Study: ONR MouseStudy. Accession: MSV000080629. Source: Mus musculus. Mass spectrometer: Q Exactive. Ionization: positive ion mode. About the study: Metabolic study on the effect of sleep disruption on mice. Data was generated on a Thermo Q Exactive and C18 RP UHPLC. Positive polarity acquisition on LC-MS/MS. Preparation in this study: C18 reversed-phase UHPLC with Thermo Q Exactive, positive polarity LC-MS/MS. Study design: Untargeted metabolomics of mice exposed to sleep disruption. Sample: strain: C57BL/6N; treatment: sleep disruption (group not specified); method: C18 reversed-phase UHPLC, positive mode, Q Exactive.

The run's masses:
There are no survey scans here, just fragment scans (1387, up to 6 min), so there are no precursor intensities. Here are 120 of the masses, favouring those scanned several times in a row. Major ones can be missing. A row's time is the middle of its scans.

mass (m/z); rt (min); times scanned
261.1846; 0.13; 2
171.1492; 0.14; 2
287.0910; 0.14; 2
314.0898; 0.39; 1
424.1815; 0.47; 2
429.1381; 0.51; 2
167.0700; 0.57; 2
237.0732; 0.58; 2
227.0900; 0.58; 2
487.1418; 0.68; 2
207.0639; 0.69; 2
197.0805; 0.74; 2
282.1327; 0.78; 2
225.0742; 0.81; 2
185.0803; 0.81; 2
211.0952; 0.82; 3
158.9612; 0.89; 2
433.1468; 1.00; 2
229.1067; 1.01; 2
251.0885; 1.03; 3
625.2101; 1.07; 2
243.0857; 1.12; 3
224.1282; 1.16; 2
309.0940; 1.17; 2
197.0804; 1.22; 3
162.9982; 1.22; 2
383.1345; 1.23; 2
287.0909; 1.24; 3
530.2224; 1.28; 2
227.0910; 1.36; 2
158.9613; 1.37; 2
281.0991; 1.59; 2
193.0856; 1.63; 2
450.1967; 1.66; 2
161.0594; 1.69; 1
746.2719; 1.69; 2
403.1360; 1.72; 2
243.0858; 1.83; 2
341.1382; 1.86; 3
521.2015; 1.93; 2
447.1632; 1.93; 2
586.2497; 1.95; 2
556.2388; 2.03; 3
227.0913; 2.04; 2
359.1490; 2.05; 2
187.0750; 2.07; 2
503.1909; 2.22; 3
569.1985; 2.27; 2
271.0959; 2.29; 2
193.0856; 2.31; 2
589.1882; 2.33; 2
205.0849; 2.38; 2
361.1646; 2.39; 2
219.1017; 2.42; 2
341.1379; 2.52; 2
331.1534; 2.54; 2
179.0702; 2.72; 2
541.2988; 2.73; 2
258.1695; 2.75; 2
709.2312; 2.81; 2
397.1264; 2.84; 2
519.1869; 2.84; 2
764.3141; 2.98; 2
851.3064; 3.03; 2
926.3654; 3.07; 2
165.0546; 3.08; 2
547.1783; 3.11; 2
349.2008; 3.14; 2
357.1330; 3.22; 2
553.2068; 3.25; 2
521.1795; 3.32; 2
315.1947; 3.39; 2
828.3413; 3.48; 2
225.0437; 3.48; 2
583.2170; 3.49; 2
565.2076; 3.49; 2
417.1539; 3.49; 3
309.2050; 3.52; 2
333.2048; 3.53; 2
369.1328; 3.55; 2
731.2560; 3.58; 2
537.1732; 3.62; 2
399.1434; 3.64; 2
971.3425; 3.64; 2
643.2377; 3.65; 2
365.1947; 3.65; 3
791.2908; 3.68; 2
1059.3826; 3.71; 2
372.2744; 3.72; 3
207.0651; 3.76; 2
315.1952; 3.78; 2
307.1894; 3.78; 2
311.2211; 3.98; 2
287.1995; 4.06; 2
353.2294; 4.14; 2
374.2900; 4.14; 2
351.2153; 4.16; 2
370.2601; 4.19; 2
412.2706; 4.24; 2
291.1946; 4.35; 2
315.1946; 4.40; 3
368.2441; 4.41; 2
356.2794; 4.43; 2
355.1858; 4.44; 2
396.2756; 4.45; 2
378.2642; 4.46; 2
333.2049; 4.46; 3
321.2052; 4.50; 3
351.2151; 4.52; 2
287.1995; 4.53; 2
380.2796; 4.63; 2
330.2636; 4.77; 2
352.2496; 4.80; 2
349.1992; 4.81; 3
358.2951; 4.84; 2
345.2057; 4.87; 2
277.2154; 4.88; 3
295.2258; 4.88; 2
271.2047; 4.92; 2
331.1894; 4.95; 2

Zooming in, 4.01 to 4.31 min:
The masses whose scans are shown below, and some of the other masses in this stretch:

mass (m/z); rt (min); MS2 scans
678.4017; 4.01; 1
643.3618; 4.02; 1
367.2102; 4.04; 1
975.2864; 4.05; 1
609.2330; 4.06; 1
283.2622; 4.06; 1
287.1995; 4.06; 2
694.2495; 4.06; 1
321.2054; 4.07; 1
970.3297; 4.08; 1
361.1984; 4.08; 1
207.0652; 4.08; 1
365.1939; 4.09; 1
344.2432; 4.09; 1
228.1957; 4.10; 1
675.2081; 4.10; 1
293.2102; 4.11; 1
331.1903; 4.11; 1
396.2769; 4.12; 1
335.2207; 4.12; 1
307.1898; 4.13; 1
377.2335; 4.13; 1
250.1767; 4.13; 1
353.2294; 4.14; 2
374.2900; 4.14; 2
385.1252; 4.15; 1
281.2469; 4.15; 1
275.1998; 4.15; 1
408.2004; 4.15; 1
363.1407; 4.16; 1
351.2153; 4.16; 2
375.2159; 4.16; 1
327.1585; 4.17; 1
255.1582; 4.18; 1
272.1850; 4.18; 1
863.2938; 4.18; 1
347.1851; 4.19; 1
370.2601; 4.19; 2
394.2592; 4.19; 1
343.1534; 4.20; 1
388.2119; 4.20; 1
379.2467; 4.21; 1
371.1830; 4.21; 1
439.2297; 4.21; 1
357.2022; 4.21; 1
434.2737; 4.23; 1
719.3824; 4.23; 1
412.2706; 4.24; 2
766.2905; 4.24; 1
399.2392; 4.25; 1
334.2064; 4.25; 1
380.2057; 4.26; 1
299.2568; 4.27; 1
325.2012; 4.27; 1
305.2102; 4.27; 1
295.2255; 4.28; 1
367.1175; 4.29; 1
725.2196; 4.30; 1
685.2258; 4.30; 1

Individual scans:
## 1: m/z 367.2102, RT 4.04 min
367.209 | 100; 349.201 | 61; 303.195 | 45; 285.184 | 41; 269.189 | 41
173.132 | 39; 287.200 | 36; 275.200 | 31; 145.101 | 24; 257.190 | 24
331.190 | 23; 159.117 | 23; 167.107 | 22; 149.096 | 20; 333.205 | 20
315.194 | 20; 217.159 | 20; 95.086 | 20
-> The ion is C20H31O6+. Confidence 0.99.
Annotated peaks:
m/z 95.086 C7H11+
m/z 145.101 C11H13+
m/z 149.096 C10H13O+
m/z 159.117 C12H15+
m/z 167.107 C10H15O2+
m/z 173.132 C13H17+
m/z 217.159 C15H21O+
m/z 257.190 C18H25O+
m/z 269.189 C19H25O+
m/z 275.200 C18H27O2+
m/z 285.184 C19H25O2+
m/z 287.200 C19H27O2+
m/z 303.195 C19H27O3+
m/z 331.190 C20H27O4+
m/z 349.201 C20H29O5+
m/z 367.209 precursor

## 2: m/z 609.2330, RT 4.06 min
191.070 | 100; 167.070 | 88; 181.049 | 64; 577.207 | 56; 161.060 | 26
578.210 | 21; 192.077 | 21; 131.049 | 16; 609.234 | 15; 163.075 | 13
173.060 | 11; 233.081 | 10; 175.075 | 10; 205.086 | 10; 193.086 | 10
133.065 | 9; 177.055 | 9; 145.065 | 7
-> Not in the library, but it fragments like HDPP-syringaresinol (COc1cc(C(=O)C(CO)Oc2c(OC)cc(C3OCC4C(c5cc(OC)c(O)c(OC)c5)OCC34)cc2OC)cc(OC)c1O) offset by -34.0055 = -H2O2. Ion C33H37O11+, neutral C33H36O11. Treat the relationship as a lead only.
Annotated peaks:
m/z 131.049 C9H7O+
m/z 133.065 C9H9O+
m/z 145.065 C10H9O+
m/z 161.060 C10H9O2+
m/z 163.075 C10H11O2+
m/z 167.070 C9H11O3+
m/z 173.060 C11H9O2+
m/z 175.075 C11H11O2+
m/z 181.049 C9H9O4+
m/z 191.070 C11H11O3+
m/z 193.086 C11H13O3+
m/z 205.086 C12H13O3+
m/z 233.081 C13H13O4+
m/z 609.234 precursor

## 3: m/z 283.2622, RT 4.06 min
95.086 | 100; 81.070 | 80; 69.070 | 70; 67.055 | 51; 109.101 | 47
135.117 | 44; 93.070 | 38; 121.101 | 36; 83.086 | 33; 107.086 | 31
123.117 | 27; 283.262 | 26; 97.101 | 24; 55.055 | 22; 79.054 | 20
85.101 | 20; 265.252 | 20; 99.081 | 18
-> The ion is C18H35O2+. Confidence 1.00.
Annotated peaks:
m/z 55.055 C4H7+
m/z 67.055 C5H7+
m/z 69.070 C5H9+
m/z 79.054 C6H7+
m/z 81.070 C6H9+
m/z 83.086 C6H11+
m/z 85.101 C6H13+
m/z 93.070 C7H9+
m/z 95.086 C7H11+
m/z 97.101 C7H13+
m/z 99.081 C6H11O+
m/z 107.086 C8H11+
m/z 109.101 C8H13+
m/z 121.101 C9H13+
m/z 123.117 C9H15+
m/z 135.117 C10H15+
m/z 265.252 C18H33O+
m/z 283.262 precursor

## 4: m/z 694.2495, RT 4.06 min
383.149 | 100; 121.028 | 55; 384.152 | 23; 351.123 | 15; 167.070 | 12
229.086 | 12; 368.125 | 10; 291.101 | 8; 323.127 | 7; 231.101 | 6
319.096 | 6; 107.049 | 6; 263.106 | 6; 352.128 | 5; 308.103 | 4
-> C36H40NO13+; most likely C36H36O13 as [M+NH4]+. No structure assigned. Confidence 0.93.
Annotated peaks:
m/z 107.049 C7H7O+
m/z 121.028 C7H5O2+
m/z 167.070 C9H11O3+
m/z 229.086 C14H13O3+
m/z 231.101 C14H15O3+
m/z 263.106 C18H15O2+
m/z 291.101 C19H15O3+
m/z 319.096 C20H15O4+
m/z 323.127 C20H19O4+
m/z 351.123 C21H19O5+
m/z 383.149 C22H23O6+

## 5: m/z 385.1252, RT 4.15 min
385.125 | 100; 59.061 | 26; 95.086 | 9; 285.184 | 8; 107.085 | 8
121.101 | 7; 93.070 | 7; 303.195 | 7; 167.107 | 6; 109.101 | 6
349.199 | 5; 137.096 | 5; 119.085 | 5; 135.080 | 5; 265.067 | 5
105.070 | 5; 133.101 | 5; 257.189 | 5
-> C19H22NaO7+; most likely C19H22O7 as [M+Na]+. No structure assigned. Confidence 0.91.
Annotated peaks:
m/z 93.070 C7H9+
m/z 95.086 C7H11+
m/z 105.070 C8H9+
m/z 107.085 C8H11+
m/z 109.101 C8H13+
m/z 119.085 C9H11+
m/z 121.101 C9H13+
m/z 133.101 C10H13+
m/z 135.080 C9H11O+
m/z 137.096 C9H13O+
m/z 167.107 C10H15O2+
m/z 265.067 C11H14NaO6+
m/z 385.125 precursor

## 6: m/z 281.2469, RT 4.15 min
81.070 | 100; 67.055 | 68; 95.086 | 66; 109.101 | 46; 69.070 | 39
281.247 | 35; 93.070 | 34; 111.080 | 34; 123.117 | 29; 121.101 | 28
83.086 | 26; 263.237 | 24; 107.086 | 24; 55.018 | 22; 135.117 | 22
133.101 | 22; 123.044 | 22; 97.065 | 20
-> A weak lead: FA 18:1;O, C18H34O3, [M+H-H2O]+. Confidence 0.55.
Annotated peaks:
m/z 55.018 C3H3O+
m/z 67.055 C5H7+
m/z 69.070 C5H9+
m/z 81.070 C6H9+
m/z 83.086 C6H11+
m/z 93.070 C7H9+
m/z 95.086 C7H11+
m/z 97.065 C6H9O+
m/z 107.086 C8H11+
m/z 109.101 C8H13+
m/z 111.080 C7H11O+
m/z 121.101 C9H13+
m/z 123.117 C9H15+
m/z 133.101 C10H13+
m/z 135.117 C10H15+
m/z 263.237 C18H31O+
m/z 281.247 precursor

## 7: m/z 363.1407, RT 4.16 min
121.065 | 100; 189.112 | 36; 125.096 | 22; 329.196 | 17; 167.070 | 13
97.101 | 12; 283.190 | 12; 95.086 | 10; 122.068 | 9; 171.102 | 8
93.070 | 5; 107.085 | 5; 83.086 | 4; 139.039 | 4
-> Low-mass fragments fit 125.096 C8H13O+, 121.065 C8H9O+, 97.101 C7H13+, 95.086 C7H11+.

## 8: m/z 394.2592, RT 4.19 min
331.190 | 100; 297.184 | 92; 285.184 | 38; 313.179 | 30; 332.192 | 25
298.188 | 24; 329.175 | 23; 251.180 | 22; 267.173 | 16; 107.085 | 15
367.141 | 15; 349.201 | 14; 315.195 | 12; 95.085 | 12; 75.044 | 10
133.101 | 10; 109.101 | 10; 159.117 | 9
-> Tentative composition C22H36NO5+. This scan alone may not settle the call. Confidence 0.75.
Annotated peaks:
m/z 75.044 C3H7O2+
m/z 95.085 C7H11+
m/z 107.085 C8H11+
m/z 109.101 C8H13+
m/z 133.101 C10H13+
m/z 159.117 C12H15+
m/z 251.180 C19H23+
m/z 267.173 C19H23O+
m/z 285.184 C19H25O2+
m/z 297.184 C20H25O2+
m/z 313.179 C20H25O3+
m/z 315.195 C20H27O3+
m/z 331.190 C20H27O4+
m/z 349.201 C20H29O5+

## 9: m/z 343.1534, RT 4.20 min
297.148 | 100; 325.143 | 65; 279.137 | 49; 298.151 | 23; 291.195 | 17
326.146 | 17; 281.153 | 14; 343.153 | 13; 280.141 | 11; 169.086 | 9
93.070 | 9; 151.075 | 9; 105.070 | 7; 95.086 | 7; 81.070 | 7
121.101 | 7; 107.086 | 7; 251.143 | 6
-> The ion is C20H23O5+. Confidence 1.00.
Annotated peaks:
m/z 81.070 C6H9+
m/z 93.070 C7H9+
m/z 95.086 C7H11+
m/z 105.070 C8H9+
m/z 107.086 C8H11+
m/z 121.101 C9H13+
m/z 151.075 C9H11O2+
m/z 169.086 C9H13O3+
m/z 251.143 C18H19O+
m/z 279.137 C19H19O2+
m/z 281.153 C19H21O2+
m/z 297.148 C19H21O3+
m/z 325.143 C20H21O4+
m/z 343.153 precursor

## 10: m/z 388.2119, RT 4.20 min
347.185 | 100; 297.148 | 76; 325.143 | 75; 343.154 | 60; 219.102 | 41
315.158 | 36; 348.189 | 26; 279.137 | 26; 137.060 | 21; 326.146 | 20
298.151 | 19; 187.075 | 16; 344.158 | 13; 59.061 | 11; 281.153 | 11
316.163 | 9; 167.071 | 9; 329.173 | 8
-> Tentative composition C22H30NO5+. Confidence 0.81.
Annotated peaks:
m/z 167.071 C9H11O3+
m/z 187.075 C12H11O2+
m/z 219.102 C13H15O3+
m/z 279.137 C19H19O2+
m/z 281.153 C19H21O2+
m/z 297.148 C19H21O3+
m/z 315.158 C19H23O4+
m/z 325.143 C20H21O4+
m/z 329.173 C20H25O4+
m/z 343.154 C20H23O5+
m/z 347.185 C20H27O5+

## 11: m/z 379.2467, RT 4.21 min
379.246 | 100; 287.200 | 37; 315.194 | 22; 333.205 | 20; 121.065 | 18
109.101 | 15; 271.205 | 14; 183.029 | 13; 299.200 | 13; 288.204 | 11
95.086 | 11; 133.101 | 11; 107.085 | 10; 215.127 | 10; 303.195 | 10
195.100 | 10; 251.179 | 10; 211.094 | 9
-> C22H35O5+; most likely C22H34O5 as [M+H]+. No structure assigned. Confidence 0.77.
Chance of each structure for C22H34O5 [M+H]+:
1,9-dideoxyforskolin, C=CC1(C)CC(=O)C2C3(C)CCCC(C)(C)C3C(O)C(OC(C)=O)C2(C)O1 (0.38)
none of these (0.62)
Annotated peaks:
m/z 95.086 C7H11+
m/z 107.085 C8H11+
m/z 109.101 C8H13+
m/z 121.065 C8H9O+
m/z 133.101 C10H13+
m/z 183.029 C8H7O5+
m/z 215.127 C11H19O4+
m/z 251.179 C19H23+
m/z 271.205 C19H27O+
m/z 287.200 C19H27O2+
m/z 299.200 C20H27O2+
m/z 303.195 C19H27O3+
m/z 315.194 C20H27O3+
m/z 333.205 C20H29O4+
m/z 379.246 precursor

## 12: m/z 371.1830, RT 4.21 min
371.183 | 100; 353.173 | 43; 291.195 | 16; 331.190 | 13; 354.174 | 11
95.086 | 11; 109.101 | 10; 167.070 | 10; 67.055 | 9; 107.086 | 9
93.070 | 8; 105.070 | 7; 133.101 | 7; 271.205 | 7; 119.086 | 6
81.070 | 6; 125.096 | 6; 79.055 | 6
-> Tentative composition C20H28NaO5+. Confidence 0.59.
Annotated peaks:
m/z 67.055 C5H7+
m/z 79.055 C6H7+
m/z 81.070 C6H9+
m/z 93.070 C7H9+
m/z 95.086 C7H11+
m/z 105.070 C8H9+
m/z 107.086 C8H11+
m/z 109.101 C8H13+
m/z 119.086 C9H11+
m/z 125.096 C8H13O+
m/z 133.101 C10H13+
m/z 167.070 C9H11O3+
m/z 291.195 C18H27O3+
m/z 331.190 C20H27O4+
m/z 353.173 C20H26NaO4+
m/z 371.183 precursor

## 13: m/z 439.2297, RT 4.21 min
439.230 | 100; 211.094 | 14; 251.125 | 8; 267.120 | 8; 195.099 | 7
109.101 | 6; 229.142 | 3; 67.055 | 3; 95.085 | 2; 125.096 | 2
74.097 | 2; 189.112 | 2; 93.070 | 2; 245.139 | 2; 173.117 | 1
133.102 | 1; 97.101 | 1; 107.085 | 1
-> C21H36NaO8+; most likely C21H36O8 as [M+Na]+. No structure assigned. Confidence 0.96.
Annotated peaks:
m/z 67.055 C5H7+
m/z 93.070 C7H9+
m/z 95.085 C7H11+
m/z 97.101 C7H13+
m/z 107.085 C8H11+
m/z 109.101 C8H13+
m/z 125.096 C8H13O+
m/z 133.102 C10H13+
m/z 173.117 C9H17O3+
m/z 189.112 C9H17O4+
m/z 195.099 C9H16NaO3+
m/z 211.094 C9H16NaO4+
m/z 229.142 C12H21O4+
m/z 245.139 C12H21O5+
m/z 251.125 C12H20NaO4+
m/z 267.120 C12H20NaO5+
m/z 439.230 precursor

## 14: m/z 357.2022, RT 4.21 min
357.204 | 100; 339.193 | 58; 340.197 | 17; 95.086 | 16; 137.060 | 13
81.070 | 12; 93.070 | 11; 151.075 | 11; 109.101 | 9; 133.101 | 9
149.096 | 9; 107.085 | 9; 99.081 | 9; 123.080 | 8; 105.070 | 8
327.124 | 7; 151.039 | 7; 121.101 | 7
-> C20H30NaO4+; most likely C20H30O4 as [M+Na]+. No structure assigned. Confidence 0.95.
Annotated peaks:
m/z 81.070 C6H9+
m/z 93.070 C7H9+
m/z 95.086 C7H11+
m/z 99.081 C6H11O+
m/z 105.070 C8H9+
m/z 107.085 C8H11+
m/z 109.101 C8H13+
m/z 121.101 C9H13+
m/z 123.080 C8H11O+
m/z 133.101 C10H13+
m/z 149.096 C10H13O+
m/z 151.039 C8H7O3+
m/z 151.075 C9H11O2+
m/z 339.193 C20H28NaO3+
m/z 357.204 precursor

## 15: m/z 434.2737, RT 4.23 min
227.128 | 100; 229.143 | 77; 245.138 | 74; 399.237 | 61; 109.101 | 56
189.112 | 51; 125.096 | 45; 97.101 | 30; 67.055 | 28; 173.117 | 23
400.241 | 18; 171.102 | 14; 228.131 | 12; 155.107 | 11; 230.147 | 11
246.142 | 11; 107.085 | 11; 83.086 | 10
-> Elutes with scan 13, and together they fit one molecule, C21H36O8, as [M+Na]+ there and [M+NH4]+ here. That would make the ion C21H40NO8+.
Annotated peaks:
m/z 67.055 C5H7+
m/z 83.086 C6H11+
m/z 97.101 C7H13+
m/z 107.085 C8H11+
m/z 109.101 C8H13+
m/z 125.096 C8H13O+
m/z 155.107 C9H15O2+
m/z 171.102 C9H15O3+
m/z 173.117 C9H17O3+
m/z 189.112 C9H17O4+
m/z 227.128 C12H19O4+
m/z 229.143 C12H21O4+
m/z 245.138 C12H21O5+
m/z 399.237 C21H35O7+

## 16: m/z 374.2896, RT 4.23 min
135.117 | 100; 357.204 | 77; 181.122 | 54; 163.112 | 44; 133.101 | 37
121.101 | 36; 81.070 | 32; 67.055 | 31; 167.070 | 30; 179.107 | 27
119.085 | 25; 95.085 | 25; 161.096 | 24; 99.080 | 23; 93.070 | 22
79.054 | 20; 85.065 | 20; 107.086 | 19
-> C20H40NO5+; most likely C20H36O5 as [M+NH4]+. No structure assigned. Confidence 0.89.
Annotated peaks:
m/z 67.055 C5H7+
m/z 79.054 C6H7+
m/z 81.070 C6H9+
m/z 85.065 C5H9O+
m/z 93.070 C7H9+
m/z 95.085 C7H11+
m/z 99.080 C6H11O+
m/z 107.086 C8H11+
m/z 119.085 C9H11+
m/z 121.101 C9H13+
m/z 133.101 C10H13+
m/z 135.117 C10H15+
m/z 161.096 C11H13O+
m/z 163.112 C11H15O+
m/z 167.070 C9H11O3+
m/z 179.107 C11H15O2+
m/z 181.122 C11H17O2+

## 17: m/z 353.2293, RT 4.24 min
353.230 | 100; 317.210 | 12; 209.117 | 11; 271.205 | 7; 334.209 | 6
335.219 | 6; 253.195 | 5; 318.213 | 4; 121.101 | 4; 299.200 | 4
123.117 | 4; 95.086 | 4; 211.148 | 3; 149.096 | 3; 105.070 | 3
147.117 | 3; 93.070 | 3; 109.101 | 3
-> A weak lead: FA 18:1;O3, C18H34O5, [M+Na]+. This scan alone may not settle the call. Confidence 0.56.
Annotated peaks:
m/z 93.070 C7H9+
m/z 95.086 C7H11+
m/z 105.070 C8H9+
m/z 109.101 C8H13+
m/z 121.101 C9H13+
m/z 123.117 C9H15+
m/z 147.117 C11H15+
m/z 149.096 C10H13O+
m/z 211.148 C16H19+
m/z 335.219 C18H32NaO4+
m/z 353.230 precursor

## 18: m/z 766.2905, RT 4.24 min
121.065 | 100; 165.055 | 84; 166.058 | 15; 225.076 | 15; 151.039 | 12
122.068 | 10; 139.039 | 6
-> C36H48NO17+; most likely C36H44O17 as [M+NH4]+. No structure assigned. Confidence 0.75.
Annotated peaks:
m/z 121.065 C8H9O+
m/z 139.039 C7H7O3+
m/z 151.039 C8H7O3+
m/z 165.055 C9H9O3+
m/z 225.076 C11H13O5+

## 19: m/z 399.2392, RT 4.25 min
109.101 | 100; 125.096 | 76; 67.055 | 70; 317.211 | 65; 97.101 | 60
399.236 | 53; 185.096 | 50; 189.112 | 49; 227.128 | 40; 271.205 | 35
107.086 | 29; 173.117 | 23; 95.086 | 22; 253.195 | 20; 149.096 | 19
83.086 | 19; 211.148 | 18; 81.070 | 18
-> Tentative composition C21H35O7+. This scan alone may not settle the call. Confidence 0.71.
Annotated peaks:
m/z 67.055 C5H7+
m/z 81.070 C6H9+
m/z 83.086 C6H11+
m/z 95.086 C7H11+
m/z 97.101 C7H13+
m/z 107.086 C8H11+
m/z 109.101 C8H13+
m/z 125.096 C8H13O+
m/z 149.096 C10H13O+
m/z 173.117 C9H17O3+
m/z 185.096 C13H13O+
m/z 189.112 C9H17O4+
m/z 211.148 C16H19+
m/z 227.128 C12H19O4+
m/z 253.195 C19H25+
m/z 271.205 C19H27O+
m/z 317.211 C20H29O3+
m/z 399.236 precursor

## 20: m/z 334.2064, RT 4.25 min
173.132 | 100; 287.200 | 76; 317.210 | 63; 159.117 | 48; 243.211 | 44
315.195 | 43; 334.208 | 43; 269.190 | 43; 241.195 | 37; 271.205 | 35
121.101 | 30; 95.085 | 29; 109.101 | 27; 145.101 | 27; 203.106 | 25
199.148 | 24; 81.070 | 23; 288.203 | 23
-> Low-mass fragments fit 173.132 C13H17+, 145.101 C11H13+, 121.101 C9H13+, 109.101 C8H13+, 95.085 C7H11+, 81.070 C6H9+.

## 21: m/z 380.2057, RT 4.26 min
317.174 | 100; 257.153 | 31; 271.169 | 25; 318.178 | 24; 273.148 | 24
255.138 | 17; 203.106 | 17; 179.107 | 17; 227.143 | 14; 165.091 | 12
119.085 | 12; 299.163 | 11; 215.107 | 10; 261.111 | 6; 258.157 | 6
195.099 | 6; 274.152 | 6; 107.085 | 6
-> C20H30NO6+; most likely C20H26O6 as [M+NH4]+. No structure assigned. Confidence 0.92.
Annotated peaks:
m/z 107.085 C8H11+
m/z 119.085 C9H11+
m/z 165.091 C10H13O2+
m/z 179.107 C11H15O2+
m/z 203.106 C13H15O2+
m/z 215.107 C14H15O2+
m/z 227.143 C16H19O+
m/z 255.138 C17H19O2+
m/z 257.153 C17H21O2+
m/z 261.111 C15H17O4+
m/z 271.169 C18H23O2+
m/z 273.148 C17H21O3+
m/z 299.163 C19H23O3+
m/z 317.174 C19H25O4+

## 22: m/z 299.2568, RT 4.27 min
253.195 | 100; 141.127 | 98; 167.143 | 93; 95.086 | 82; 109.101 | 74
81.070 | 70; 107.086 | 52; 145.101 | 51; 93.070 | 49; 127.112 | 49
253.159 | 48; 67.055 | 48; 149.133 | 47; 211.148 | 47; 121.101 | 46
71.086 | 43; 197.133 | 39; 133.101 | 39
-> The ion is C18H35O3+. Confidence 1.00.
Chance of each structure for C18H34O3 [M+H]+:
FA 18:1+1O, CCCCCCCCC1OC1CCCCCCCC(=O)O (0.11)
none of these (0.89)
Annotated peaks:
m/z 67.055 C5H7+
m/z 71.086 C5H11+
m/z 81.070 C6H9+
m/z 93.070 C7H9+
m/z 95.086 C7H11+
m/z 107.086 C8H11+
m/z 109.101 C8H13+
m/z 121.101 C9H13+
m/z 127.112 C8H15O+
m/z 133.101 C10H13+
m/z 141.127 C9H17O+
m/z 145.101 C11H13+
m/z 149.133 C11H17+
m/z 167.143 C11H19O+

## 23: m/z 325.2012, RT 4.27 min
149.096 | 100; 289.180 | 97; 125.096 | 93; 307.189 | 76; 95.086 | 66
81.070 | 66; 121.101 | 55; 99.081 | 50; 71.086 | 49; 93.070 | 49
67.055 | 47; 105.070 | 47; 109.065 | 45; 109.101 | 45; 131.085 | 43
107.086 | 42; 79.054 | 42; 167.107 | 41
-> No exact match. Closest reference: FA 18:3;O2 ([M+H-H2O]+ 293.2111), shifted by +31.9898 (+O2). That gives C18H29O5+. The scaffold is a hypothesis.
Annotated peaks:
m/z 67.055 C5H7+
m/z 79.054 C6H7+
m/z 81.070 C6H9+
m/z 93.070 C7H9+
m/z 95.086 C7H11+
m/z 105.070 C8H9+
m/z 107.086 C8H11+
m/z 109.065 C7H9O+
m/z 109.101 C8H13+
m/z 121.101 C9H13+
m/z 125.096 C8H13O+
m/z 131.085 C10H11+
m/z 149.096 C10H13O+
m/z 167.107 C10H15O2+
m/z 307.189 C18H27O4+

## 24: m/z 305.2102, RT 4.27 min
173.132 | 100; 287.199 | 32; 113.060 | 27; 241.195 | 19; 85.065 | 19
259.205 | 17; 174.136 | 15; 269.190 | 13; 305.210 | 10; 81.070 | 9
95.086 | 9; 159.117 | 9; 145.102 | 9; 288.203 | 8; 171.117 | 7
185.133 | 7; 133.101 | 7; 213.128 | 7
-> The ion is C19H29O3+. Confidence 1.00.
Annotated peaks:
m/z 81.070 C6H9+
m/z 85.065 C5H9O+
m/z 95.086 C7H11+
m/z 113.060 C6H9O2+
m/z 133.101 C10H13+
m/z 145.102 C11H13+
m/z 159.117 C12H15+
m/z 171.117 C13H15+
m/z 173.132 C13H17+
m/z 185.133 C14H17+
m/z 241.195 C18H25+
m/z 259.205 C18H27O+
m/z 269.190 C19H25O+
m/z 287.199 C19H27O2+
m/z 305.210 precursor

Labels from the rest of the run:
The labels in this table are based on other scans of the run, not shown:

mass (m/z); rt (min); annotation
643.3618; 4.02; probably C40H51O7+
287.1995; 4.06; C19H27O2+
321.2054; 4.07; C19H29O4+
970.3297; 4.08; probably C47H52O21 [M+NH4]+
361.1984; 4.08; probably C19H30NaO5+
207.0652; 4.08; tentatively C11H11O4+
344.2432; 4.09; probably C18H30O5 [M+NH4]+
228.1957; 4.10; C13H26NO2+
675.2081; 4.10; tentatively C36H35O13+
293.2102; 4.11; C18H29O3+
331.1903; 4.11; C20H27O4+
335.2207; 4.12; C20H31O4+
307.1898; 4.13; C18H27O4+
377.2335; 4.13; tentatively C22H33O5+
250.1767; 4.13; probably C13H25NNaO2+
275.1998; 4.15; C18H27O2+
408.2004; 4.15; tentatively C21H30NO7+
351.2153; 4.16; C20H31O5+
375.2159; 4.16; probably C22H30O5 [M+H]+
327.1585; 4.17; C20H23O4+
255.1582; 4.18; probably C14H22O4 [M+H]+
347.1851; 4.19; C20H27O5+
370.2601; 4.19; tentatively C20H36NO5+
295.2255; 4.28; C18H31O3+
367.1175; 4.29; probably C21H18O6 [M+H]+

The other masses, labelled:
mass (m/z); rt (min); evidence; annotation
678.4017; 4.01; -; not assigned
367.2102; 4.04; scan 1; C20H31O6+
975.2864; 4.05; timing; probably [M+Na]+ of the molecule that gives 970.3297 (C47H52O21)
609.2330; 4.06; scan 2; C33H37O11+
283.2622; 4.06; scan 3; C18H35O2+
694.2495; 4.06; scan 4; probably C36H36O13 [M+NH4]+
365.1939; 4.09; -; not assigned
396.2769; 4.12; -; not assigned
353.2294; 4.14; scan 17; tentatively FA 18:1;O3, C18H34O5 [M+Na]+
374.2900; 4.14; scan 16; probably C20H36O5 [M+NH4]+
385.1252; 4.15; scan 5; probably C19H22O7 [M+Na]+
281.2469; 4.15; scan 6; tentatively FA 18:1;O, C18H34O3 [M+H-H2O]+
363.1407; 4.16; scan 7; not assigned
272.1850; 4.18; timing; probably [M+NH4]+ of the molecule that gives 255.1582 (C14H22O4)
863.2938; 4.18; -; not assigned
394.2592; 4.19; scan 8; tentatively C22H36NO5+
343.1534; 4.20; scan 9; C20H23O5+
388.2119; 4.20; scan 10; tentatively C22H30NO5+
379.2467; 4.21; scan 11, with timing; probably C22H34O5 [M+H]+, though it may just be [M+Na]+ of the molecule that gives 374.2900 (C20H36O5)
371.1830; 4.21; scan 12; tentatively C20H28NaO5+
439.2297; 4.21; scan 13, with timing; probably [M+Na]+ of the molecule that gives 434.2737 (C21H36O8)
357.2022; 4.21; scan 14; probably C20H30O4 [M+Na]+
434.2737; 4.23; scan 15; probably C21H36O8 [M+NH4]+
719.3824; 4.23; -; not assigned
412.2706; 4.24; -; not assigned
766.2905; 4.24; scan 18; probably C36H44O17 [M+NH4]+
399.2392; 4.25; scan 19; tentatively C21H35O7+
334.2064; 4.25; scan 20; not assigned
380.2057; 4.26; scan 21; probably C20H26O6 [M+NH4]+
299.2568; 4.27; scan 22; C18H35O3+
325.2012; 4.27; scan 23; C18H29O5+
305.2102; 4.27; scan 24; C19H29O3+
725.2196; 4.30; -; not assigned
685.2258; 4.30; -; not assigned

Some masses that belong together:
- At 4.08 min, 2 masses probably come from one molecule, C47H52O21: 970.3297 [M+NH4]+ and 975.2864 [M+Na]+.
- At 4.18 min, 2 masses probably come from one molecule, C14H22O4: 255.1582 [M+H]+ and 272.1850 [M+NH4]+.
- At 4.23 min, 2 masses probably come from one molecule, C21H36O8: 434.2737 [M+NH4]+ and 439.2297 [M+Na]+.